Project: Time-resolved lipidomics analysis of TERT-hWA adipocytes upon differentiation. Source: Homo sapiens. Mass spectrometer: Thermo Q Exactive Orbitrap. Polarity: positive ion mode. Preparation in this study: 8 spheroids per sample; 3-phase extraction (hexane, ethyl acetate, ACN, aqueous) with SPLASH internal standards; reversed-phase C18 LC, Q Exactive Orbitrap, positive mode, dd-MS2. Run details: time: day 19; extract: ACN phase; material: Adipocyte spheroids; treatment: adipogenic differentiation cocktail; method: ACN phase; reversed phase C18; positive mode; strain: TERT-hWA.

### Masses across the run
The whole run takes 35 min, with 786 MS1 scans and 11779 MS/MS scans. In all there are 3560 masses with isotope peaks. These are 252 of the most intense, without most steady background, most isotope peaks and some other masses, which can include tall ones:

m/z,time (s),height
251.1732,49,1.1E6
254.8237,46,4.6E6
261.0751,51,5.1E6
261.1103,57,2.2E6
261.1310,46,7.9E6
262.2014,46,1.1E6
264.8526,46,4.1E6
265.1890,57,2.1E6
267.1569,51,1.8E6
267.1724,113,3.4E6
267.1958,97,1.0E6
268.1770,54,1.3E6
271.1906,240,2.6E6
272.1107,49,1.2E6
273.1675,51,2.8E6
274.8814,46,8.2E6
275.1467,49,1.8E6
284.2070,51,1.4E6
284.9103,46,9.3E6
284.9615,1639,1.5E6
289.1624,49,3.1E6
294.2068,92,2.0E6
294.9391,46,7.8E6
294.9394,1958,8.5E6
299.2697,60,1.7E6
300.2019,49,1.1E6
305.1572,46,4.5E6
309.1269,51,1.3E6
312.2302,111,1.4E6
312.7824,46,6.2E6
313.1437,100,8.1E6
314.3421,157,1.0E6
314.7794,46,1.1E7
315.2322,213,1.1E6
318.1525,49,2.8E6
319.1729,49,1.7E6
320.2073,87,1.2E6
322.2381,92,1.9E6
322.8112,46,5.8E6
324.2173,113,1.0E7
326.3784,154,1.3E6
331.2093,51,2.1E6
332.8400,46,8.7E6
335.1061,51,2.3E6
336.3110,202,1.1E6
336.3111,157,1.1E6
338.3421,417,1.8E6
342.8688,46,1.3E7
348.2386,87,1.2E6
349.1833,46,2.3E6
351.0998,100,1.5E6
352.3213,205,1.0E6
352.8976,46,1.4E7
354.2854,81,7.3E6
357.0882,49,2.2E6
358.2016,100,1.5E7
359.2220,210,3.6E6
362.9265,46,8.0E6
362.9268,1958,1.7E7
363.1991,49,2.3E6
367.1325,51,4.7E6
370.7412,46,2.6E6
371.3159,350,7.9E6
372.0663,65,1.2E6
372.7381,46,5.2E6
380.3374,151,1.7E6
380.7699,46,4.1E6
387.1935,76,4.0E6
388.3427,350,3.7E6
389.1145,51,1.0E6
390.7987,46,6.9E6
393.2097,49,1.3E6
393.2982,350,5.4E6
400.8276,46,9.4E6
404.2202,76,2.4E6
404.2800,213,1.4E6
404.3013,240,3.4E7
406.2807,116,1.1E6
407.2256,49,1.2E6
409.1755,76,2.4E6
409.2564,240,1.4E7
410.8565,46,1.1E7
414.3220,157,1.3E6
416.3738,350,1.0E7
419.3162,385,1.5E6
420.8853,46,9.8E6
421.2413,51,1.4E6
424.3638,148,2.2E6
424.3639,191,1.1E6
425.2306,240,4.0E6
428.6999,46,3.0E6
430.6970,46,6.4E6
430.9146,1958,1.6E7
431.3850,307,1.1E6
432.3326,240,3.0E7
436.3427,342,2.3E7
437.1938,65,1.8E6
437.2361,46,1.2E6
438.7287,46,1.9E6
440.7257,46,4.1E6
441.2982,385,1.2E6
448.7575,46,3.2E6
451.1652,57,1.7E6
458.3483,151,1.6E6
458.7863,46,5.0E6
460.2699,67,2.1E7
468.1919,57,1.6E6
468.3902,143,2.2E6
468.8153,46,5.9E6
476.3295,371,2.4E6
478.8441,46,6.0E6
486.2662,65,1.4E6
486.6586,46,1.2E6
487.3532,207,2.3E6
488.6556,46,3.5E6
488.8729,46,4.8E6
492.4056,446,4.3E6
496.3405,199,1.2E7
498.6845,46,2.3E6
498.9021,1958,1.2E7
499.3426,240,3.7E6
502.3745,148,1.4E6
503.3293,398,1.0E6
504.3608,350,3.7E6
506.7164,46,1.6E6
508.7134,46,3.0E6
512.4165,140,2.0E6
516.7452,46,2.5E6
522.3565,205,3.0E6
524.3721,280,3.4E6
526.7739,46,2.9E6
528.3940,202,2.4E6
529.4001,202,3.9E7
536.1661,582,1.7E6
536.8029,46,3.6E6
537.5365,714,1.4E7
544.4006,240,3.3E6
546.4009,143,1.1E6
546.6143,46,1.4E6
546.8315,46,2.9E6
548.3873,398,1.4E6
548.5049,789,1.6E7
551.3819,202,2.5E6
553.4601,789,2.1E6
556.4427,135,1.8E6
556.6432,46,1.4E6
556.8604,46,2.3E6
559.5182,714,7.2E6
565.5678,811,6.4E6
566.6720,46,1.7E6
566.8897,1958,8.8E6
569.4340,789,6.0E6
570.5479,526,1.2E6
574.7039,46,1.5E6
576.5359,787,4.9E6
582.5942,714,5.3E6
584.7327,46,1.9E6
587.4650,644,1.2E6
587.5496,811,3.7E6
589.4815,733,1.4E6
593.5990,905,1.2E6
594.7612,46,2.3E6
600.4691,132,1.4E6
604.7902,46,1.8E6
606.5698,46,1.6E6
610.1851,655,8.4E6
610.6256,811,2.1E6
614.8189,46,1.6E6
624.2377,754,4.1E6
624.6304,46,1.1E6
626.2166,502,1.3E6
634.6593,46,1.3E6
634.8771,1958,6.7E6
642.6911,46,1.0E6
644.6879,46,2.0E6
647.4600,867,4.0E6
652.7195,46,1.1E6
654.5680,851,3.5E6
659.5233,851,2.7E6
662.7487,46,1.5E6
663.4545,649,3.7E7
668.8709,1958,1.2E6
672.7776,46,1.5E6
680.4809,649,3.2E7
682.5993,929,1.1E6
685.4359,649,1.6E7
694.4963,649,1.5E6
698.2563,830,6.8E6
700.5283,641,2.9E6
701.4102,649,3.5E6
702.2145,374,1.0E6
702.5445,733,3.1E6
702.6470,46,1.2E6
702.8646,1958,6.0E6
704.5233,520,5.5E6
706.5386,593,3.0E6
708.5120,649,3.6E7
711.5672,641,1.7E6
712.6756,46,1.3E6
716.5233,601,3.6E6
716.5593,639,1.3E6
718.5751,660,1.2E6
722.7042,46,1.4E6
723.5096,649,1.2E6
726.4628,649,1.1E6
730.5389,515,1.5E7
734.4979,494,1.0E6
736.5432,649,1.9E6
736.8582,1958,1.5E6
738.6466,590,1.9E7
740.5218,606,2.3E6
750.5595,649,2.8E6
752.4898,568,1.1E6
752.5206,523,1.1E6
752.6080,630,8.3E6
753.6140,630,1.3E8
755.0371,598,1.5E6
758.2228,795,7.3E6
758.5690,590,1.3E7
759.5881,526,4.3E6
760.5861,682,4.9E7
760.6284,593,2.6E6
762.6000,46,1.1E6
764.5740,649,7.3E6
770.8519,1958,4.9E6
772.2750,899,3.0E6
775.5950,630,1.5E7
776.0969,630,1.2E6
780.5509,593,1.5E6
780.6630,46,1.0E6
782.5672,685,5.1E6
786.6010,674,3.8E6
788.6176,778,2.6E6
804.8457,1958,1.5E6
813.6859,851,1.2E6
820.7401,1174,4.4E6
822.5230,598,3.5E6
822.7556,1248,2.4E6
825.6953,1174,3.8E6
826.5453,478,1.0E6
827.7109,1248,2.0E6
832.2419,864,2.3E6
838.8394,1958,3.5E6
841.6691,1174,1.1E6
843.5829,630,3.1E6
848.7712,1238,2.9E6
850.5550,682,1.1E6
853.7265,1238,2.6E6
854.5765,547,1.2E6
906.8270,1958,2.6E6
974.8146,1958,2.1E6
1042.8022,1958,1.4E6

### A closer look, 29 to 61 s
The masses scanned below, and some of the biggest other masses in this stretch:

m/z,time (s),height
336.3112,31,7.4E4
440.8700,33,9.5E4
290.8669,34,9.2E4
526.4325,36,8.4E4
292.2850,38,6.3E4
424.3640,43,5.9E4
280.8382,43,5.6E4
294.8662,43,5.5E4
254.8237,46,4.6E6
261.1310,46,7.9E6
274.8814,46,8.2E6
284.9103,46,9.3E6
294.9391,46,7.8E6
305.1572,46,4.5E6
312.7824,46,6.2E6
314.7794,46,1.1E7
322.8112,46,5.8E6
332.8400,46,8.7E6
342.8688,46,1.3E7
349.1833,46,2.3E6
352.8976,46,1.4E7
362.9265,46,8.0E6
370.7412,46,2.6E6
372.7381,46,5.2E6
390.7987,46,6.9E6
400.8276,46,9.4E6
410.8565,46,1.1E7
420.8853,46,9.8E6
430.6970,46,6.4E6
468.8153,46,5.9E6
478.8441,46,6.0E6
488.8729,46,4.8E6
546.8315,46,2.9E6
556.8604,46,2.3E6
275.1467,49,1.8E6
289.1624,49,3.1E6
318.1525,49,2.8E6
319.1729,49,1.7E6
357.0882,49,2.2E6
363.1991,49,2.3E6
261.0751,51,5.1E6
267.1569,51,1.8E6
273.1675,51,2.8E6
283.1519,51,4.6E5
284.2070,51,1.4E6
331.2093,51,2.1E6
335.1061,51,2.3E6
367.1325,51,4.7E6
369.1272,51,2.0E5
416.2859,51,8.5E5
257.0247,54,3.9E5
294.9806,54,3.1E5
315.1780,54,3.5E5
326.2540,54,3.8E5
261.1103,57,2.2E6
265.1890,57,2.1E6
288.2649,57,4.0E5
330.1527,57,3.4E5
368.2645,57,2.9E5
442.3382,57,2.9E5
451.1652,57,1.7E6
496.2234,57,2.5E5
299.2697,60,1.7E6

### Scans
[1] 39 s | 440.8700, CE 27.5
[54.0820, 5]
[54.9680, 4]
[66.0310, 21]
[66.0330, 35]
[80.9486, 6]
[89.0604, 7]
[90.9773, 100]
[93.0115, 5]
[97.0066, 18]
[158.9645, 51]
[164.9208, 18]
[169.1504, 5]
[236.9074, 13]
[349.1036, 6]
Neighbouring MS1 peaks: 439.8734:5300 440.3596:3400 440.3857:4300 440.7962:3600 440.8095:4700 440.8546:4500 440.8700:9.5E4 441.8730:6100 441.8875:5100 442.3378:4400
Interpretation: Likely inorganic or metal-containing ion.

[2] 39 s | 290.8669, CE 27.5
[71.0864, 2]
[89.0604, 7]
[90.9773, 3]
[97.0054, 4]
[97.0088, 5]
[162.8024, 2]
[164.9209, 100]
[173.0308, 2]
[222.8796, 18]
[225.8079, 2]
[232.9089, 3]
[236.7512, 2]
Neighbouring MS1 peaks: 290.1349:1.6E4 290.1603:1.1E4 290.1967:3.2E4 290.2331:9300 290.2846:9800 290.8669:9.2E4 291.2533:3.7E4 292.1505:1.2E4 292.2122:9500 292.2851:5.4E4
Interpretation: Likely inorganic or metal-containing ion.

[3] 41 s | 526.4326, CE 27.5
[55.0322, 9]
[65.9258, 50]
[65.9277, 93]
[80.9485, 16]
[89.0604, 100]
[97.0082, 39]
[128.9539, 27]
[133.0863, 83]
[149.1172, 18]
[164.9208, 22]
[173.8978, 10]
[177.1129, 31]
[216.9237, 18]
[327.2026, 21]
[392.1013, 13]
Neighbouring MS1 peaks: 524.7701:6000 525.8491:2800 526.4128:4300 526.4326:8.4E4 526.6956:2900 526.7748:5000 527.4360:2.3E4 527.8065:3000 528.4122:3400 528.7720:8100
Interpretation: Composition C27H60NO8+; not identified further. This scan alone may not settle the call. Much of the strong signal is not assigned to this ion.

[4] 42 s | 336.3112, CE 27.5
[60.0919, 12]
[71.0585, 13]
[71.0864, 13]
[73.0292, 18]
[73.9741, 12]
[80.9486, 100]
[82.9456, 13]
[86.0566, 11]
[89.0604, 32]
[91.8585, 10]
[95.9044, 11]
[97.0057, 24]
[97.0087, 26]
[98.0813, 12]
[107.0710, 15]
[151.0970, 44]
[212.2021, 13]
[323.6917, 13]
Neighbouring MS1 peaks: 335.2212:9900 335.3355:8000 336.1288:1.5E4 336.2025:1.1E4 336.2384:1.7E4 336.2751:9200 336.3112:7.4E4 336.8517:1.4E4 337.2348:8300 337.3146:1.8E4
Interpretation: Composition C18H42NO4+; not identified further. This scan alone may not settle the call. Much of the strong signal is not assigned to this ion.

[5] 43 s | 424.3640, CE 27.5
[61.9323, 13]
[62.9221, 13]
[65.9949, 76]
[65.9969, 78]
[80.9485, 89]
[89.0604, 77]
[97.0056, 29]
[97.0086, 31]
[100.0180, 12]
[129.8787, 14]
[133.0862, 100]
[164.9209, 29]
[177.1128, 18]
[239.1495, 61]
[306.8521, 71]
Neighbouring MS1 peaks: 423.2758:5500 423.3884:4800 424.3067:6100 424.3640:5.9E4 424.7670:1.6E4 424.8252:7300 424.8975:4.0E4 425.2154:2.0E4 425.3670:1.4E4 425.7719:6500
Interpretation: Composition C22H50NO6+; not identified further. Likely class: Organooxygen compounds.
Fragment ions:
239.1495 C10H23O6+ (C12H27N lost)

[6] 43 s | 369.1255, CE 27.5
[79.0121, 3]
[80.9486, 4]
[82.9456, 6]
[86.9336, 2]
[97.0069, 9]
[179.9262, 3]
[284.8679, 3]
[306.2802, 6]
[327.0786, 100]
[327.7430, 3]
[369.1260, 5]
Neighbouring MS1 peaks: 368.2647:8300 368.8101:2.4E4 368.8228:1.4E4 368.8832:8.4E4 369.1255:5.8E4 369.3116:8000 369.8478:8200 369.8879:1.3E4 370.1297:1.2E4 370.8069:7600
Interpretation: Ion C21H22O4P+, likely [M+H]+ of C21H21O4P; structure open. Likely class: Organic phosphoric acids and derivatives. This scan alone may not settle the call. The spectrum may be mixed.
Structure candidates for C21H21O4P [M+H]+, most likely first:
2-Isopropylphenyl diphenyl phosphate, CC(C)c1ccccc1OP(=O)(Oc1ccccc1)Oc1ccccc1 0.22
diphenyl (4-propan-2-ylphenyl) phosphate, CC(C)c1ccc(OP(=O)(Oc2ccccc2)Oc2ccccc2)cc1 0.06
something else 0.72
Fragment ions:
369.1260 C21H22O4P+ precursor
327.0786 C18H16O4P+ (C3H6 lost)

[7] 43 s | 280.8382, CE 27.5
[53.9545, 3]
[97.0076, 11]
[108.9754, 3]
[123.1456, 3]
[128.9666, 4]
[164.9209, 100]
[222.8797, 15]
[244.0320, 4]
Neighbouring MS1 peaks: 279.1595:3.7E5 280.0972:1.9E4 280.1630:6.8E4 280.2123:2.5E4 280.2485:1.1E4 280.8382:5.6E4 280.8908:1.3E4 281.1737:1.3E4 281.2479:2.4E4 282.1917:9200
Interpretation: Likely inorganic or metal-containing ion. The spectrum may be mixed.

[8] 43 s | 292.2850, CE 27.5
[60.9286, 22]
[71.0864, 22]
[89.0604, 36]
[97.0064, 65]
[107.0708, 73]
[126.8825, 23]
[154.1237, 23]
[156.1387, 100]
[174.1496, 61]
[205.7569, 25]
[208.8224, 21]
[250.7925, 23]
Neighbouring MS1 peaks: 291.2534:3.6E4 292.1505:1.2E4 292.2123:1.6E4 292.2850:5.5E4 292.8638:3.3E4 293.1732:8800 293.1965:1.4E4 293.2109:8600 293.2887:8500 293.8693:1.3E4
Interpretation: Composition C16H38NO3+; not identified further. This scan alone may not settle the call. The spectrum may be mixed.

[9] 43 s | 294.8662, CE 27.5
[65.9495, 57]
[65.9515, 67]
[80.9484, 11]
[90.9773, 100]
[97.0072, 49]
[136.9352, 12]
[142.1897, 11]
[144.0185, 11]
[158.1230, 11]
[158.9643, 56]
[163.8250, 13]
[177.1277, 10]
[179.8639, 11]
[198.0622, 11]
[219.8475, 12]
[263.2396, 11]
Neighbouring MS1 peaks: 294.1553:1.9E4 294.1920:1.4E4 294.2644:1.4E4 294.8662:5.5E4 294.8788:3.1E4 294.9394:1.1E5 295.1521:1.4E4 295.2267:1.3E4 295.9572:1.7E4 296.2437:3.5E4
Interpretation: Likely inorganic or metal-containing ion. The spectrum may be mixed.

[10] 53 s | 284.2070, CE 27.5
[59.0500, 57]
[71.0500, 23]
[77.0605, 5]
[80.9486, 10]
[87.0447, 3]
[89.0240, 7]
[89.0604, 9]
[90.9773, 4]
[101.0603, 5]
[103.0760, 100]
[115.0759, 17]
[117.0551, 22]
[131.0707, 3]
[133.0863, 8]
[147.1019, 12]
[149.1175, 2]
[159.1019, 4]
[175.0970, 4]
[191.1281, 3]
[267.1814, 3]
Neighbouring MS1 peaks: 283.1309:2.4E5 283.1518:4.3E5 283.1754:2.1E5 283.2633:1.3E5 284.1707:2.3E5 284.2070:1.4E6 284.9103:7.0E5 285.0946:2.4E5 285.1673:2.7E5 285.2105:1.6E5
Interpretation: Ion C12H30NO6+, likely [M+NH4]+ of C12H26O6; structure open.
Structure candidates for C12H26O6 [M+NH4]+, most likely first:
2,5,8,11,14,17-Hexaoxaoctadecane, COCCOCCOCCOCCOCCOC 0.21
something else 0.79
Fragment ions:
147.1019 C7H15O3+
133.0863 C6H13O3+
117.0551 C5H9O3+
115.0759 C6H11O2+
103.0760 C5H11O2+
101.0603 C5H9O2+
89.0604 C4H9O2+
89.0240 C3H5O3+
77.0605 C3H9O2+
71.0500 C4H7O+
59.0500 C3H7O+

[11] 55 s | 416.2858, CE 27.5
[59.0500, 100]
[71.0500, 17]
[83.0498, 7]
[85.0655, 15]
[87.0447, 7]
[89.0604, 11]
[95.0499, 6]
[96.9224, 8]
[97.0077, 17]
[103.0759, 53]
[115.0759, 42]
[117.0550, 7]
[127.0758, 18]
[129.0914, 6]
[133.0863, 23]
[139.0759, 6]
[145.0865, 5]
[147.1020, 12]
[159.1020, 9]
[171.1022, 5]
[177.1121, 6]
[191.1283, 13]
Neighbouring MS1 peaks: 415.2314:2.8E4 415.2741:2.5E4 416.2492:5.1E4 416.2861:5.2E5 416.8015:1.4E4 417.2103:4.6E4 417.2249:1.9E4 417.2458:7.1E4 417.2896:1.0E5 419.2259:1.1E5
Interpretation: Ion C18H42NO9+, likely [M+NH4]+ of C18H38O9; structure open.
Structure candidates for C18H38O9 [M+NH4]+, most likely first:
COCC(OC)C(OC)C(OC)C(OC)C(OC)C(OC)C(COC)OC (in silico) 0.11
COCC(OC)C(OC)C(COC)OC(COC)C(OC)C(COC)OC (in silico) 0.03
something else 0.86
Fragment ions:
191.1283 C9H19O4+
177.1121 C8H17O4+
171.1022 C9H15O3+
159.1020 C8H15O3+
147.1020 C7H15O3+
145.0865 C7H13O3+
139.0759 C8H11O2+
133.0863 C6H13O3+
129.0914 C7H13O2+
127.0758 C7H11O2+
117.0550 C5H9O3+
115.0759 C6H11O2+
103.0759 C5H11O2+
95.0499 C6H7O+
89.0604 C4H9O2+
87.0447 C4H7O2+
85.0655 C5H9O+
83.0498 C5H7O+
71.0500 C4H7O+
59.0500 C3H7O+

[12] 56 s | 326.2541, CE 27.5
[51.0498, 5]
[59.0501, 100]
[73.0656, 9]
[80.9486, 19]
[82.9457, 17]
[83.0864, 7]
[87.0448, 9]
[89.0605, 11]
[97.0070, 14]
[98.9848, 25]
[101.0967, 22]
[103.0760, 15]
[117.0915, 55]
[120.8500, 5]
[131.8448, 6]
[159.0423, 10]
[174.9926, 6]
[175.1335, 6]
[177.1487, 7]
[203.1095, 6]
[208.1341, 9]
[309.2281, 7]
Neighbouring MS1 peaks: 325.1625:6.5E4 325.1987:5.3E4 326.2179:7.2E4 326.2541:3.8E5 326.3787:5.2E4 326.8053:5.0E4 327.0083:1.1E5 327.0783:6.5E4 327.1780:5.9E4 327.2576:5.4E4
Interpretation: Composition C15H36NO6+; not identified further. This ion alone may not settle the call.
Fragment ions:
309.2281 C15H33O6+ (NH3 lost)
177.1487 C9H21O3+ (C6H15NO3 lost)
175.1335 C9H19O3+
117.0915 C6H13O2+
103.0760 C5H11O2+
101.0967 C6H13O+
89.0605 C4H9O2+
87.0448 C4H7O2+
83.0864 C6H11+
73.0656 C4H9O+
59.0501 C3H7O+

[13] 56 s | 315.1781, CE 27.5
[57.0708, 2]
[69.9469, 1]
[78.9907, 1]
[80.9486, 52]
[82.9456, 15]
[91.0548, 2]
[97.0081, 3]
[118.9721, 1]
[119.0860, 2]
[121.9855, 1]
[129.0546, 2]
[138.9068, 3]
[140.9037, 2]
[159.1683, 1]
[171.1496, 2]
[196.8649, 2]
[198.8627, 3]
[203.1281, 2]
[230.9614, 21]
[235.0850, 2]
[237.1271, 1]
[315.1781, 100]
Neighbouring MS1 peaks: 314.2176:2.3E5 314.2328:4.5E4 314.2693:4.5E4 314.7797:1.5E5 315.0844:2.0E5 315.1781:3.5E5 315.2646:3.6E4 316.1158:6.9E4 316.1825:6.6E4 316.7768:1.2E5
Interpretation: Ion formula probably C14H28NaO6+. This ion alone may not settle the call. The spectrum may be mixed.

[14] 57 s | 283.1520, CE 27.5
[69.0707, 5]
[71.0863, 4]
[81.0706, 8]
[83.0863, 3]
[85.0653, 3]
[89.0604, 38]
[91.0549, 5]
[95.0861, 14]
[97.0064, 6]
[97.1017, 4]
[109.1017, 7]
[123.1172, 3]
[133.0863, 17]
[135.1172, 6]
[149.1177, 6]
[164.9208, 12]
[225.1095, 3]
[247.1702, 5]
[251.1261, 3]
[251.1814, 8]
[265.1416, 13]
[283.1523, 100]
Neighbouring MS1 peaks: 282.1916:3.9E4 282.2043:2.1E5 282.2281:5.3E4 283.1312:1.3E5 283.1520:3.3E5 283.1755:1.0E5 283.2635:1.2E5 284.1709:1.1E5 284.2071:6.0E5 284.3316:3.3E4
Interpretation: Ion formula probably C13H24NaO5+. The spectrum may be mixed.
Fragment ions:
283.1523 C13H24NaO5+ precursor
265.1416 C13H22NaO4+ (H2O lost)
251.1261 C12H20NaO4+ (CH4O lost)
225.1095 C10H18NaO4+ (C3H6O lost)
149.1177 C7H17O3+ (C6H7NaO2 lost)
135.1172 C10H15+
133.0863 C6H13O3+ (C7H11NaO2 lost)
123.1172 C9H15+ (C4H9NaO5 lost)
109.1017 C8H13+ (C5H11NaO5 lost)
97.1017 C7H13+ (C6H11NaO5 lost)
95.0861 C7H11+ (C6H13NaO5 lost)
91.0549 C7H7+
89.0604 C4H9O2+ (C9H15NaO3 lost)
85.0653 C5H9O+ (C8H15NaO4 lost)
83.0863 C6H11+
81.0706 C6H9+
71.0863 C5H11+
69.0707 C5H9+

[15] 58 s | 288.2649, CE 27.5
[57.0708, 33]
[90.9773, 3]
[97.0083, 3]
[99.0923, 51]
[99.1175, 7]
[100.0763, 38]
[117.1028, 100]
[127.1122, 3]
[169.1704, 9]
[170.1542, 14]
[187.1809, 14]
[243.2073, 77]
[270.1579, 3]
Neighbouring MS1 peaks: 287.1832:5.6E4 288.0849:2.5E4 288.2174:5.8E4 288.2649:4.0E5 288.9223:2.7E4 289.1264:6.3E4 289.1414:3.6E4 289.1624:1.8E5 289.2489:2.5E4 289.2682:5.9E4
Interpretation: Mass differences fit C2H7N to 243.2073. Candidate ion formulas, none certain: C15H34N3O2+, score 0.69. Top candidate: [M+H]+ of C15H33N3O2. If C15H34N3O2+: assigned product ions: 243.2073 C13H27N2O2+, 187.1809 C10H23N2O+, 170.1542 C10H20NO+, 169.1704 C10H21N2+, 117.1028 C5H13N2O+, 100.0763 C5H10NO+, 99.1175 C7H15+, 99.0923 C5H11N2+, 57.0708 C4H9+.

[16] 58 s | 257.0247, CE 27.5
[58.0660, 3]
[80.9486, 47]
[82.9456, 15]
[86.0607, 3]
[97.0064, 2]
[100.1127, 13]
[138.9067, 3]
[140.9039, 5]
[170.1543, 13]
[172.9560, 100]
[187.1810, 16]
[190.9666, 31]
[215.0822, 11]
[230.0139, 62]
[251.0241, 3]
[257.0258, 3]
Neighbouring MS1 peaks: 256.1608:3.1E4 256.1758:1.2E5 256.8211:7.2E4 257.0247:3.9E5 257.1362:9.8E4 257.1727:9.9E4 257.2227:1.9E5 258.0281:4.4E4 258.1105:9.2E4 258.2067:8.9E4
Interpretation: Mass differences fit HCN to 230.0139. The spectrum may be mixed.

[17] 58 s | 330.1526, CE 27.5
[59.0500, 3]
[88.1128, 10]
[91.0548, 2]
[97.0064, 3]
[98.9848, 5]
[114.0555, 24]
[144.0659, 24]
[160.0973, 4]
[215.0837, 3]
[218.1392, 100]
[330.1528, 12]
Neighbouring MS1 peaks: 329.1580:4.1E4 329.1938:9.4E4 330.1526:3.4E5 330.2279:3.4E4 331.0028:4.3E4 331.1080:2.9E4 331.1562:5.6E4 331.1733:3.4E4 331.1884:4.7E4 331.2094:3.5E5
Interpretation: Ion C13H25NNaO7+, likely [M+Na]+ of C13H25NO7; structure open. This ion alone may not settle the call.
Fragment ions:
330.1528 C13H25NNaO7+ precursor
218.1392 C10H20NO4+ (C3H5NaO3 lost)
160.0973 C7H14NO3+ (C6H11NaO4 lost)
144.0659 C6H10NO3+ (C7H15NaO4 lost)
114.0555 C5H8NO2+
88.1128 C5H14N+

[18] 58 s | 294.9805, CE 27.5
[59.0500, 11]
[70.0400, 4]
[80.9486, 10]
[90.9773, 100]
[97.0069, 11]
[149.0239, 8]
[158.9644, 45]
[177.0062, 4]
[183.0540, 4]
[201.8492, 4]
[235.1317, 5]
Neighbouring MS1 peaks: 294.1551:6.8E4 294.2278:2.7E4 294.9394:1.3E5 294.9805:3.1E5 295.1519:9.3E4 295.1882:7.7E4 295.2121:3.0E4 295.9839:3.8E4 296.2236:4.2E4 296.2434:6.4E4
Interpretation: Likely inorganic or metal-containing ion. The spectrum may be mixed.

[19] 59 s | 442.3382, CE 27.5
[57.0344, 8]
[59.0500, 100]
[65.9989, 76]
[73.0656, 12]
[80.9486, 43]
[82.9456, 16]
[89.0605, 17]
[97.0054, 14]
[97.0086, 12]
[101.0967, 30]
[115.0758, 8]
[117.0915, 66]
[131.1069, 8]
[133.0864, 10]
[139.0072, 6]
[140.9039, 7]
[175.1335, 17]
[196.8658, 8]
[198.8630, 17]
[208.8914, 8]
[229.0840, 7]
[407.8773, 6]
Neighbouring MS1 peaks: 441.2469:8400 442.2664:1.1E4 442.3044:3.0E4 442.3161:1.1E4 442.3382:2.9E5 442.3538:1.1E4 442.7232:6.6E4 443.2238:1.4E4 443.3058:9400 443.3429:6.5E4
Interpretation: Tentatively PPG (7), CC(O)COC(C)COC(C)COC(C)COC(C)COC(C)COC(C)CO (C21H44O8, [M+NH4]+). Likely class: Organooxygen compounds.
Structure candidates for C21H44O8 [M+NH4]+, most likely first:
PPG (7), CC(O)COC(C)COC(C)COC(C)COC(C)COC(C)COC(C)CO 0.58
OCCCOCCCOCCCOCCCOCCCOCCCOCCCO 0.18
something else 0.24
Fragment ions:
175.1335 C9H19O3+
133.0864 C6H13O3+
131.1069 C7H15O2+
117.0915 C6H13O2+
115.0758 C6H11O2+
101.0967 C6H13O+
89.0605 C4H9O2+
73.0656 C4H9O+
59.0500 C3H7O+
57.0344 C3H5O+

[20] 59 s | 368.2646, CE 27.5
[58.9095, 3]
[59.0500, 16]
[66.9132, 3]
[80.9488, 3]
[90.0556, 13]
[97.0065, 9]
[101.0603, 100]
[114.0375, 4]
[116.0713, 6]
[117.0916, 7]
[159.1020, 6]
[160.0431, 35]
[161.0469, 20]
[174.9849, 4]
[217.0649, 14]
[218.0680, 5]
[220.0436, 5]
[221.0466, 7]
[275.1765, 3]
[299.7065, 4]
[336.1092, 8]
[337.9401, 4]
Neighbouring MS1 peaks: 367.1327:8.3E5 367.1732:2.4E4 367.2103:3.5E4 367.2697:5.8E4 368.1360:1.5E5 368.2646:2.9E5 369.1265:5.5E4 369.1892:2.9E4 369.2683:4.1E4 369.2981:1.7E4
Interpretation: Ion formula probably C17H38NO7+. The call may need more than this one scan.
Fragment ions:
159.1020 C8H15O3+
117.0916 C6H13O2+
101.0603 C5H9O2+
59.0500 C3H7O+

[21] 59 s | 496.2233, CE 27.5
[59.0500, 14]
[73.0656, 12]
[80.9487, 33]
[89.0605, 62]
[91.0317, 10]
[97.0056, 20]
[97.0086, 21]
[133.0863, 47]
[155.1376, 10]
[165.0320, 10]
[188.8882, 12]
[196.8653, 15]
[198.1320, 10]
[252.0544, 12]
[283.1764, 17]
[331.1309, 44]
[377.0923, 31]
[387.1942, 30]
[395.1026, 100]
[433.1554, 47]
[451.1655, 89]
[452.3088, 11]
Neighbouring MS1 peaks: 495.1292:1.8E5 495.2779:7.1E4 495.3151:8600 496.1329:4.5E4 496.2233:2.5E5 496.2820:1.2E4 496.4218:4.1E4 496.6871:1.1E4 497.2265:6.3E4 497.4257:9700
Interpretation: Mass differences fit C2H7N to 451.1655. Small ions: 133.0863 C6H13O3+.

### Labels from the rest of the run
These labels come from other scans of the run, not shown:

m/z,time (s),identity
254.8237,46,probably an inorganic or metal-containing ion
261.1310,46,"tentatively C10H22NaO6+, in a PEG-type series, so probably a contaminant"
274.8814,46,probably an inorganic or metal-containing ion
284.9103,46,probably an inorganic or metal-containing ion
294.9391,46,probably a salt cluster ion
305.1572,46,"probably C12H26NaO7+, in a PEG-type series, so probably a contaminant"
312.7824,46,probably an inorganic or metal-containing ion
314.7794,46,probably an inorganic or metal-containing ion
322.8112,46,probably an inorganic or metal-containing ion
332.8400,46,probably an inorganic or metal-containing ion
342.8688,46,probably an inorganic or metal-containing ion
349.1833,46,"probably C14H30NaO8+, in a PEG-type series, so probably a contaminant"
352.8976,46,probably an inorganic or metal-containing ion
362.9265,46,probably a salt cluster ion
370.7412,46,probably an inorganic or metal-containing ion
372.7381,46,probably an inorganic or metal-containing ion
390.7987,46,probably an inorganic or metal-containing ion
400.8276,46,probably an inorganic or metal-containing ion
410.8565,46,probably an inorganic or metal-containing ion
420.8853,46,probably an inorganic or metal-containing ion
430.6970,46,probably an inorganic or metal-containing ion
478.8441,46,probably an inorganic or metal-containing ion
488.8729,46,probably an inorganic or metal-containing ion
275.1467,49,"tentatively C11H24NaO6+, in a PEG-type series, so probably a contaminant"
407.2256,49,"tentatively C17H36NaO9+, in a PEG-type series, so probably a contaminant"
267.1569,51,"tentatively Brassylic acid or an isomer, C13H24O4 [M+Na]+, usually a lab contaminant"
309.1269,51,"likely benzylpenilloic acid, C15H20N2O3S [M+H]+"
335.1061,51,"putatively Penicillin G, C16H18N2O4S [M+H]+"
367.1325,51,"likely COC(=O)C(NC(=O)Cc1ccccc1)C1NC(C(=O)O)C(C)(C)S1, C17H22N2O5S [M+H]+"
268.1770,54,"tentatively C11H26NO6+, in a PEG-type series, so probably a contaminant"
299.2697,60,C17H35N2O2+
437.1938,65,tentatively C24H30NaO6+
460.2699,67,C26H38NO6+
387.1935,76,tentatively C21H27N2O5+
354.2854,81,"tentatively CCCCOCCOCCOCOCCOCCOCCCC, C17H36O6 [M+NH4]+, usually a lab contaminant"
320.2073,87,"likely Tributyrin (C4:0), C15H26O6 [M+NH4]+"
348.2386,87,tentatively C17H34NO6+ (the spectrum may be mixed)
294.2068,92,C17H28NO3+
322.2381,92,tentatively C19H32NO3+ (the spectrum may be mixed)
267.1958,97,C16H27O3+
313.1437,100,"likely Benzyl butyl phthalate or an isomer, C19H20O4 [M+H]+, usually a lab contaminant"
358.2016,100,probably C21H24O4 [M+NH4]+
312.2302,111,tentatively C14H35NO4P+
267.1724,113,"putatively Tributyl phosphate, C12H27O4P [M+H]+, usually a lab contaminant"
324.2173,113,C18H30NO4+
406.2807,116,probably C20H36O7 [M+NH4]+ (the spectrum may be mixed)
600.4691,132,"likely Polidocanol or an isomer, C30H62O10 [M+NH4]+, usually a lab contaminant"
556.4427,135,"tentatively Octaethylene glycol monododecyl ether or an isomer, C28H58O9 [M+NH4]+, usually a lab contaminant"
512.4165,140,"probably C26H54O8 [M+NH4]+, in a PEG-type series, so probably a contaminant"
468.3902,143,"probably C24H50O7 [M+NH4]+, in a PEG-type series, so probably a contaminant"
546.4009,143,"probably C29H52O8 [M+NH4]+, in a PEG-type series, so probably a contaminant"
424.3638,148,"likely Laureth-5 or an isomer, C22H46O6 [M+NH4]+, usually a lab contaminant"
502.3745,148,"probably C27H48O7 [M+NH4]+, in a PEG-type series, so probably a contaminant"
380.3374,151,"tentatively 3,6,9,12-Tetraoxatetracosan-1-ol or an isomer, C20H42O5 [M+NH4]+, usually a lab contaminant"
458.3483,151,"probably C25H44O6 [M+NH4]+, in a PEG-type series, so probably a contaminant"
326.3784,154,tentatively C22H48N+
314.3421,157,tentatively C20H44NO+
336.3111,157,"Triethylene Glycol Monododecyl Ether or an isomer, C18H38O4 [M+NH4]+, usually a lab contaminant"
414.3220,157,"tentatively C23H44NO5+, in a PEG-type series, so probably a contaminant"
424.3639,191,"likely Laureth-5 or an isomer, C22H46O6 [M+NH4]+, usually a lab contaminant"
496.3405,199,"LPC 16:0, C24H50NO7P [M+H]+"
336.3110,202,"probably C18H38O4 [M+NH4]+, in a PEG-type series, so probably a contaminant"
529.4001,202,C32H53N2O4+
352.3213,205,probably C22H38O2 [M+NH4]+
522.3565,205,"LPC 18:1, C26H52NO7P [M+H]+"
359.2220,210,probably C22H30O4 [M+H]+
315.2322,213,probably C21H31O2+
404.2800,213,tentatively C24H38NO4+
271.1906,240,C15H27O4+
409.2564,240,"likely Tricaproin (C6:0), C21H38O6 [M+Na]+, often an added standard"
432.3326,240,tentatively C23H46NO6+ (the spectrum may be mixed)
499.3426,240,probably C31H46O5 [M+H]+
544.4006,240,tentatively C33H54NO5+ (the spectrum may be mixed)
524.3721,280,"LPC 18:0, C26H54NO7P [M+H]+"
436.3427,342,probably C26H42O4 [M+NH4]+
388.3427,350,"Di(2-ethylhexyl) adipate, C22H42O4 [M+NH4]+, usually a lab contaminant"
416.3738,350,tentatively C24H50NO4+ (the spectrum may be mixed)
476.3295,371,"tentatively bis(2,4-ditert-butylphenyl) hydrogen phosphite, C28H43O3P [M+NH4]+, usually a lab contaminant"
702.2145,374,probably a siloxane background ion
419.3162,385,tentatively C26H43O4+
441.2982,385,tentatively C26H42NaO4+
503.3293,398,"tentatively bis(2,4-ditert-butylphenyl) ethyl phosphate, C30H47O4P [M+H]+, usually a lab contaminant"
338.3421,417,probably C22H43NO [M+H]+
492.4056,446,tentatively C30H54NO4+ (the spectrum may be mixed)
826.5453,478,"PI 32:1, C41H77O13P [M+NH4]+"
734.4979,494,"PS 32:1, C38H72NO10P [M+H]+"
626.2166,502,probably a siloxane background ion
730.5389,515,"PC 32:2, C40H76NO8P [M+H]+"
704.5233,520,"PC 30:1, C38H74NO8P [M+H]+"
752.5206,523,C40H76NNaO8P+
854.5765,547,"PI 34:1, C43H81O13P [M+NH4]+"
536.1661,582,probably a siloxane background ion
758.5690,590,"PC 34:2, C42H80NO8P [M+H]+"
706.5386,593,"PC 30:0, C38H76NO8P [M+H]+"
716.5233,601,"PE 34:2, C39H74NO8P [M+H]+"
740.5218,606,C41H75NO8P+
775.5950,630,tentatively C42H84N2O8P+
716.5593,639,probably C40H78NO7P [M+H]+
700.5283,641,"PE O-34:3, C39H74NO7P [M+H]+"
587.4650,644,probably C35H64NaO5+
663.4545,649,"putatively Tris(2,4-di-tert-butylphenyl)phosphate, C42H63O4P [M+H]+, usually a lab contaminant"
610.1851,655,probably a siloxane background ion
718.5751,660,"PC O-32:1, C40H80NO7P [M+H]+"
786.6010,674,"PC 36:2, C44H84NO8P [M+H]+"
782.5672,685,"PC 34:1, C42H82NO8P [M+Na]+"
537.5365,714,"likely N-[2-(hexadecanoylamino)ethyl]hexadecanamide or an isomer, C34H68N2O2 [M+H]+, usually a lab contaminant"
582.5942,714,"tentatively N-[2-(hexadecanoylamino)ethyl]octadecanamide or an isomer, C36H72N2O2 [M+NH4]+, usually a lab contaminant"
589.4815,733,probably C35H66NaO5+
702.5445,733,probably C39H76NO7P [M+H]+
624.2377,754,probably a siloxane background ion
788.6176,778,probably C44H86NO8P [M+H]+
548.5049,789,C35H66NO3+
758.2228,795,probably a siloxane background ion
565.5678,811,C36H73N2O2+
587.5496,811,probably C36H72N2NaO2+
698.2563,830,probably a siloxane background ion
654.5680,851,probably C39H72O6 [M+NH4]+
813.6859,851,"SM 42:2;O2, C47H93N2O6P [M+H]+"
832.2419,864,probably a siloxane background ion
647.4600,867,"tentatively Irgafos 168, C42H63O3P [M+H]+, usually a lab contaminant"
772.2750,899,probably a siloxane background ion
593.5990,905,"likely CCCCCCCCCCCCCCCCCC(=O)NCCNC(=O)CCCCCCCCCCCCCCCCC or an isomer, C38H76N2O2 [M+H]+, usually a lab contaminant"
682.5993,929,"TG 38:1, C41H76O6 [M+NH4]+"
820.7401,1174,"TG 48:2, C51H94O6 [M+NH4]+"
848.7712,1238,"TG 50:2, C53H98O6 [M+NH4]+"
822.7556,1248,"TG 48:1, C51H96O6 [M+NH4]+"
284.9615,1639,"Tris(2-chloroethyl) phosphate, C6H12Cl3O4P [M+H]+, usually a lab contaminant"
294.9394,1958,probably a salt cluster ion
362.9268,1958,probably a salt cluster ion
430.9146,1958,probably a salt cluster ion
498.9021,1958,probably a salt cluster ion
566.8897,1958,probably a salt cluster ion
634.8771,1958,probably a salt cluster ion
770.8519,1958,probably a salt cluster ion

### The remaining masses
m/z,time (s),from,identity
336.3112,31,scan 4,probably C18H42NO4+ (the spectrum may be mixed)
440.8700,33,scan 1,probably an inorganic or metal-containing ion
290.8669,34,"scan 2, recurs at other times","probably an inorganic or metal-containing ion (perhaps background, or a peak's tail)"
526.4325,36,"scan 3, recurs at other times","probably C27H60NO8+ (the spectrum may be mixed) (perhaps background, or a peak's tail)"
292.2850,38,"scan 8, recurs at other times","probably C16H38NO3+ (the spectrum may be mixed) (perhaps background, or a peak's tail)"
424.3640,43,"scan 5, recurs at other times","C22H50NO6+ (perhaps background, or a peak's tail)"
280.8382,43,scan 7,probably an inorganic or metal-containing ion
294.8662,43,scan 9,probably an inorganic or metal-containing ion
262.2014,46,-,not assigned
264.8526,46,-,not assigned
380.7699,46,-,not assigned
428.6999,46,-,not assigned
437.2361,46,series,"likely an ethoxylated polymer, in a series with steps of C2H4O"
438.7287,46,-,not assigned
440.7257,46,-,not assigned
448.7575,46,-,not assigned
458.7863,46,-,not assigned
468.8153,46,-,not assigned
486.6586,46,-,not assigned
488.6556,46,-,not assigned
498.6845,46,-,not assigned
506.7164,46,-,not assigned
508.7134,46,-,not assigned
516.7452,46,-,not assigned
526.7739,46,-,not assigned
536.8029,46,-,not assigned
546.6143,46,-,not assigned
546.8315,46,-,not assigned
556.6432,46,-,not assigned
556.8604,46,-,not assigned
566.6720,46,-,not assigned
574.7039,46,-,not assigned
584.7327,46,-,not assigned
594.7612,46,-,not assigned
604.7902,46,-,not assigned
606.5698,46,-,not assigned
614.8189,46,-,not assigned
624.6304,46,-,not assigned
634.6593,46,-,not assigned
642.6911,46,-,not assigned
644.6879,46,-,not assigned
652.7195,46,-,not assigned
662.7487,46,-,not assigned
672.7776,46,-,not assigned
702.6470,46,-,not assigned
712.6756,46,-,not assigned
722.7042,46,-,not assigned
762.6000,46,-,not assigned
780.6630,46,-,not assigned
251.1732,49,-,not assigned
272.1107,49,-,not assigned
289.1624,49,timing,"probably [M+Na]+ of the molecule that gives 284.2070 (C12H26O6), in a PEG-type series, so probably a contaminant"
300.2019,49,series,"likely an ethoxylated polymer, in a series with steps of C2H4O"
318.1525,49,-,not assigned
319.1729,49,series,"likely an ethoxylated polymer, in a series with steps of C2H4O"
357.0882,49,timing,probably [M+Na]+ of the molecule that gives 335.1061 (putatively Penicillin G)
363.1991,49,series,"likely an ethoxylated polymer, in a series with steps of C2H4O"
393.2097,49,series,"likely an ethoxylated polymer, in a series with steps of C2H4O"
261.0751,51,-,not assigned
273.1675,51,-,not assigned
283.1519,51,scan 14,tentatively C13H24NaO5+ (the spectrum may be mixed)
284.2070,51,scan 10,"probably C12H26O6 [M+NH4]+, in a PEG-type series, so probably a contaminant"
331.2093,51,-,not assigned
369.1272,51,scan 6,probably C21H21O4P [M+H]+ (the spectrum may be mixed)
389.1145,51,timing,probably [M+Na]+ of the molecule that gives 367.1325 (C17H22N2O5S)
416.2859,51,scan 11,"probably C18H38O9 [M+NH4]+, in a PEG-type series, so probably a contaminant"
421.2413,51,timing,"probably [M+Na]+ of the molecule that gives 416.2859 (C18H38O9), in a PEG-type series, so probably a contaminant"
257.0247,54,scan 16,not assigned
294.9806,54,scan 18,probably an inorganic or metal-containing ion
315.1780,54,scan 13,tentatively C14H28NaO6+ (the spectrum may be mixed)
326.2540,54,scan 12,probably C15H36NO6+
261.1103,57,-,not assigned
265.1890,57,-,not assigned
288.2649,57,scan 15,not assigned
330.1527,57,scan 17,probably C13H25NO7 [M+Na]+
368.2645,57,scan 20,tentatively C17H38NO7+
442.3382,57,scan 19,"tentatively PPG (7), C21H44O8 [M+NH4]+, usually a lab contaminant"
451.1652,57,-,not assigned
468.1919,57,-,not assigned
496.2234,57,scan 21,not assigned
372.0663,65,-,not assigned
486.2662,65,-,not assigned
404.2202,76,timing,probably [M+NH4]+ of the molecule that gives 387.1935 (tentatively C21H26N2O5)
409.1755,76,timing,probably [M+Na]+ of the molecule that gives 387.1935 (tentatively C21H26N2O5)
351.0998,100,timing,"probably [M+K]+ of the molecule that gives 313.1437 (likely Benzyl butyl phthalate or an isomer), usually a lab contaminant"
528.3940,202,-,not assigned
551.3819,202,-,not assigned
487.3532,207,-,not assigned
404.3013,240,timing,"probably [M+NH4]+ of the molecule that gives 409.2564 (likely Tricaproin (C6:0)), often an added standard"
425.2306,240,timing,"probably [M+K]+ of the molecule that gives 409.2564 (likely Tricaproin (C6:0)), often an added standard"
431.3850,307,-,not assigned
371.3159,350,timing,"probably [M+H]+ of the molecule that gives 388.3427 (Di(2-ethylhexyl) adipate), usually a lab contaminant"
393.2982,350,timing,"probably [M+Na]+ of the molecule that gives 388.3427 (Di(2-ethylhexyl) adipate), usually a lab contaminant"
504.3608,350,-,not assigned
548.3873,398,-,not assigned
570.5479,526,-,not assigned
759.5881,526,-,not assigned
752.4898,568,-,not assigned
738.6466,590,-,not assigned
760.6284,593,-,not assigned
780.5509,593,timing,probably [M+Na]+ of the molecule that gives 758.5690 (PC 34:2)
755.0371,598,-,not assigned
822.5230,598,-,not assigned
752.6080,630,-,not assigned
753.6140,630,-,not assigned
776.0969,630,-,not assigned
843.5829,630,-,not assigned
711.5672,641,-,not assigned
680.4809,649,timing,"probably [M+NH4]+ of the molecule that gives 663.4545 (putatively Tris(2,4-di-tert-butylphenyl)phosphate), usually a lab contaminant"
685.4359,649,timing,"probably [M+Na]+ of the molecule that gives 663.4545 (putatively Tris(2,4-di-tert-butylphenyl)phosphate), usually a lab contaminant"
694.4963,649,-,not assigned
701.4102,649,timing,"probably [M+K]+ of the molecule that gives 663.4545 (putatively Tris(2,4-di-tert-butylphenyl)phosphate), usually a lab contaminant"
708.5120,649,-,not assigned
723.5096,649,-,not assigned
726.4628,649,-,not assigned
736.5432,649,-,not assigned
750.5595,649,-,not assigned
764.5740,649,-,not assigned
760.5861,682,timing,probably [M+H]+ of the molecule that gives 782.5672 (PC 34:1)
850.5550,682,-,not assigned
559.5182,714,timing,"probably [M+Na]+ of the molecule that gives 537.5365 (likely N-[2-(hexadecanoylamino)ethyl]hexadecanamide or an isomer), usually a lab contaminant"
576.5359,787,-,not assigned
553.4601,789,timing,probably [M+Na]+ of the molecule that gives 548.5049 (C35H62O3)
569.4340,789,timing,probably [M+K]+ of the molecule that gives 548.5049 (C35H62O3)
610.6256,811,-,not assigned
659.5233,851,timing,probably [M+Na]+ of the molecule that gives 654.5680 (C39H72O6)
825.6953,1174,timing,probably [M+Na]+ of the molecule that gives 820.7401 (TG 48:2)
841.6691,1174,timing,probably [M+K]+ of the molecule that gives 820.7401 (TG 48:2)
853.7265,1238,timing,probably [M+Na]+ of the molecule that gives 848.7712 (TG 50:2)
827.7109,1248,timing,probably [M+Na]+ of the molecule that gives 822.7556 (TG 48:1)
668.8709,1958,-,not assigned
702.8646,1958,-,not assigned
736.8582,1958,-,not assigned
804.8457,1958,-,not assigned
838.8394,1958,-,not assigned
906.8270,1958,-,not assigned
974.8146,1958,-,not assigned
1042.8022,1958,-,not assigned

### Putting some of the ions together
- At 51 s, 2 masses probably come from one molecule, likely COC(=O)C(NC(=O)Cc1ccccc1)C1NC(C(=O)O)C(C)(C)S1 (C17H22N2O5S): 367.1325 [M+H]+ and 389.1145 [M+Na]+.
- At 51 s, 2 masses probably come from one molecule, putatively Penicillin G (C16H18N2O4S): 335.1061 [M+H]+ and 357.0882 [M+Na]+.
- At 51 s, 2 masses probably come from one molecule, C12H26O6, in a PEG-type series, so probably a contaminant: 284.2070 [M+NH4]+ and 289.1624 [M+Na]+.
- At 51 s, 2 masses probably come from one molecule, C18H38O9, in a PEG-type series, so probably a contaminant: 416.2859 [M+NH4]+ and 421.2413 [M+Na]+.
- At 76 s, 3 masses probably come from one molecule, C21H26N2O5: 387.1935 [M+H]+, 409.1755 [M+Na]+ and 404.2202 [M+NH4]+.
- At 100 s, 2 masses probably come from one molecule, likely Benzyl butyl phthalate or an isomer (C19H20O4), usually a lab contaminant: 313.1437 [M+H]+ and 351.0998 [M+K]+.
- At 240 s, 3 masses probably come from one molecule, likely Tricaproin (C6:0) (C21H38O6), often an added standard: 409.2564 [M+Na]+, 404.3013 [M+NH4]+ and 425.2306 [M+K]+.
- At 350 s, 3 masses probably come from one molecule, Di(2-ethylhexyl) adipate (C22H42O4), usually a lab contaminant: 388.3427 [M+NH4]+, 371.3159 [M+H]+ and 393.2982 [M+Na]+.
- At 590 s, 2 masses probably come from one molecule, PC 34:2 (C42H80NO8P): 758.5690 [M+H]+ and 780.5509 [M+Na]+.
- At 649 s, 4 masses probably come from one molecule, putatively Tris(2,4-di-tert-butylphenyl)phosphate (C42H63O4P), usually a lab contaminant: 663.4545 [M+H]+, 685.4359 [M+Na]+, 680.4809 [M+NH4]+ and 701.4102 [M+K]+.
- At 685 s, 2 masses probably come from one molecule, PC 34:1 (C42H82NO8P): 782.5672 [M+Na]+ and 760.5861 [M+H]+.
- At 714 s, 2 masses probably come from one molecule, likely N-[2-(hexadecanoylamino)ethyl]hexadecanamide or an isomer (C34H68N2O2), usually a lab contaminant: 537.5365 [M+H]+ and 559.5182 [M+Na]+.
- At 789 s, 3 masses probably come from one molecule, C35H62O3: 548.5049 [M+NH4]+, 553.4601 [M+Na]+ and 569.4340 [M+K]+.
- At 851 s, 2 masses probably come from one molecule, C39H72O6: 654.5680 [M+NH4]+ and 659.5233 [M+Na]+.
- At 1174 s, 3 masses probably come from one molecule, TG 48:2 (C51H94O6): 820.7401 [M+NH4]+, 825.6953 [M+Na]+ and 841.6691 [M+K]+.
- At 1238 s, 2 masses probably come from one molecule, TG 50:2 (C53H98O6): 848.7712 [M+NH4]+ and 853.7265 [M+Na]+.
- At 1248 s, 2 masses probably come from one molecule, TG 48:1 (C51H96O6): 822.7556 [M+NH4]+ and 827.7109 [M+Na]+.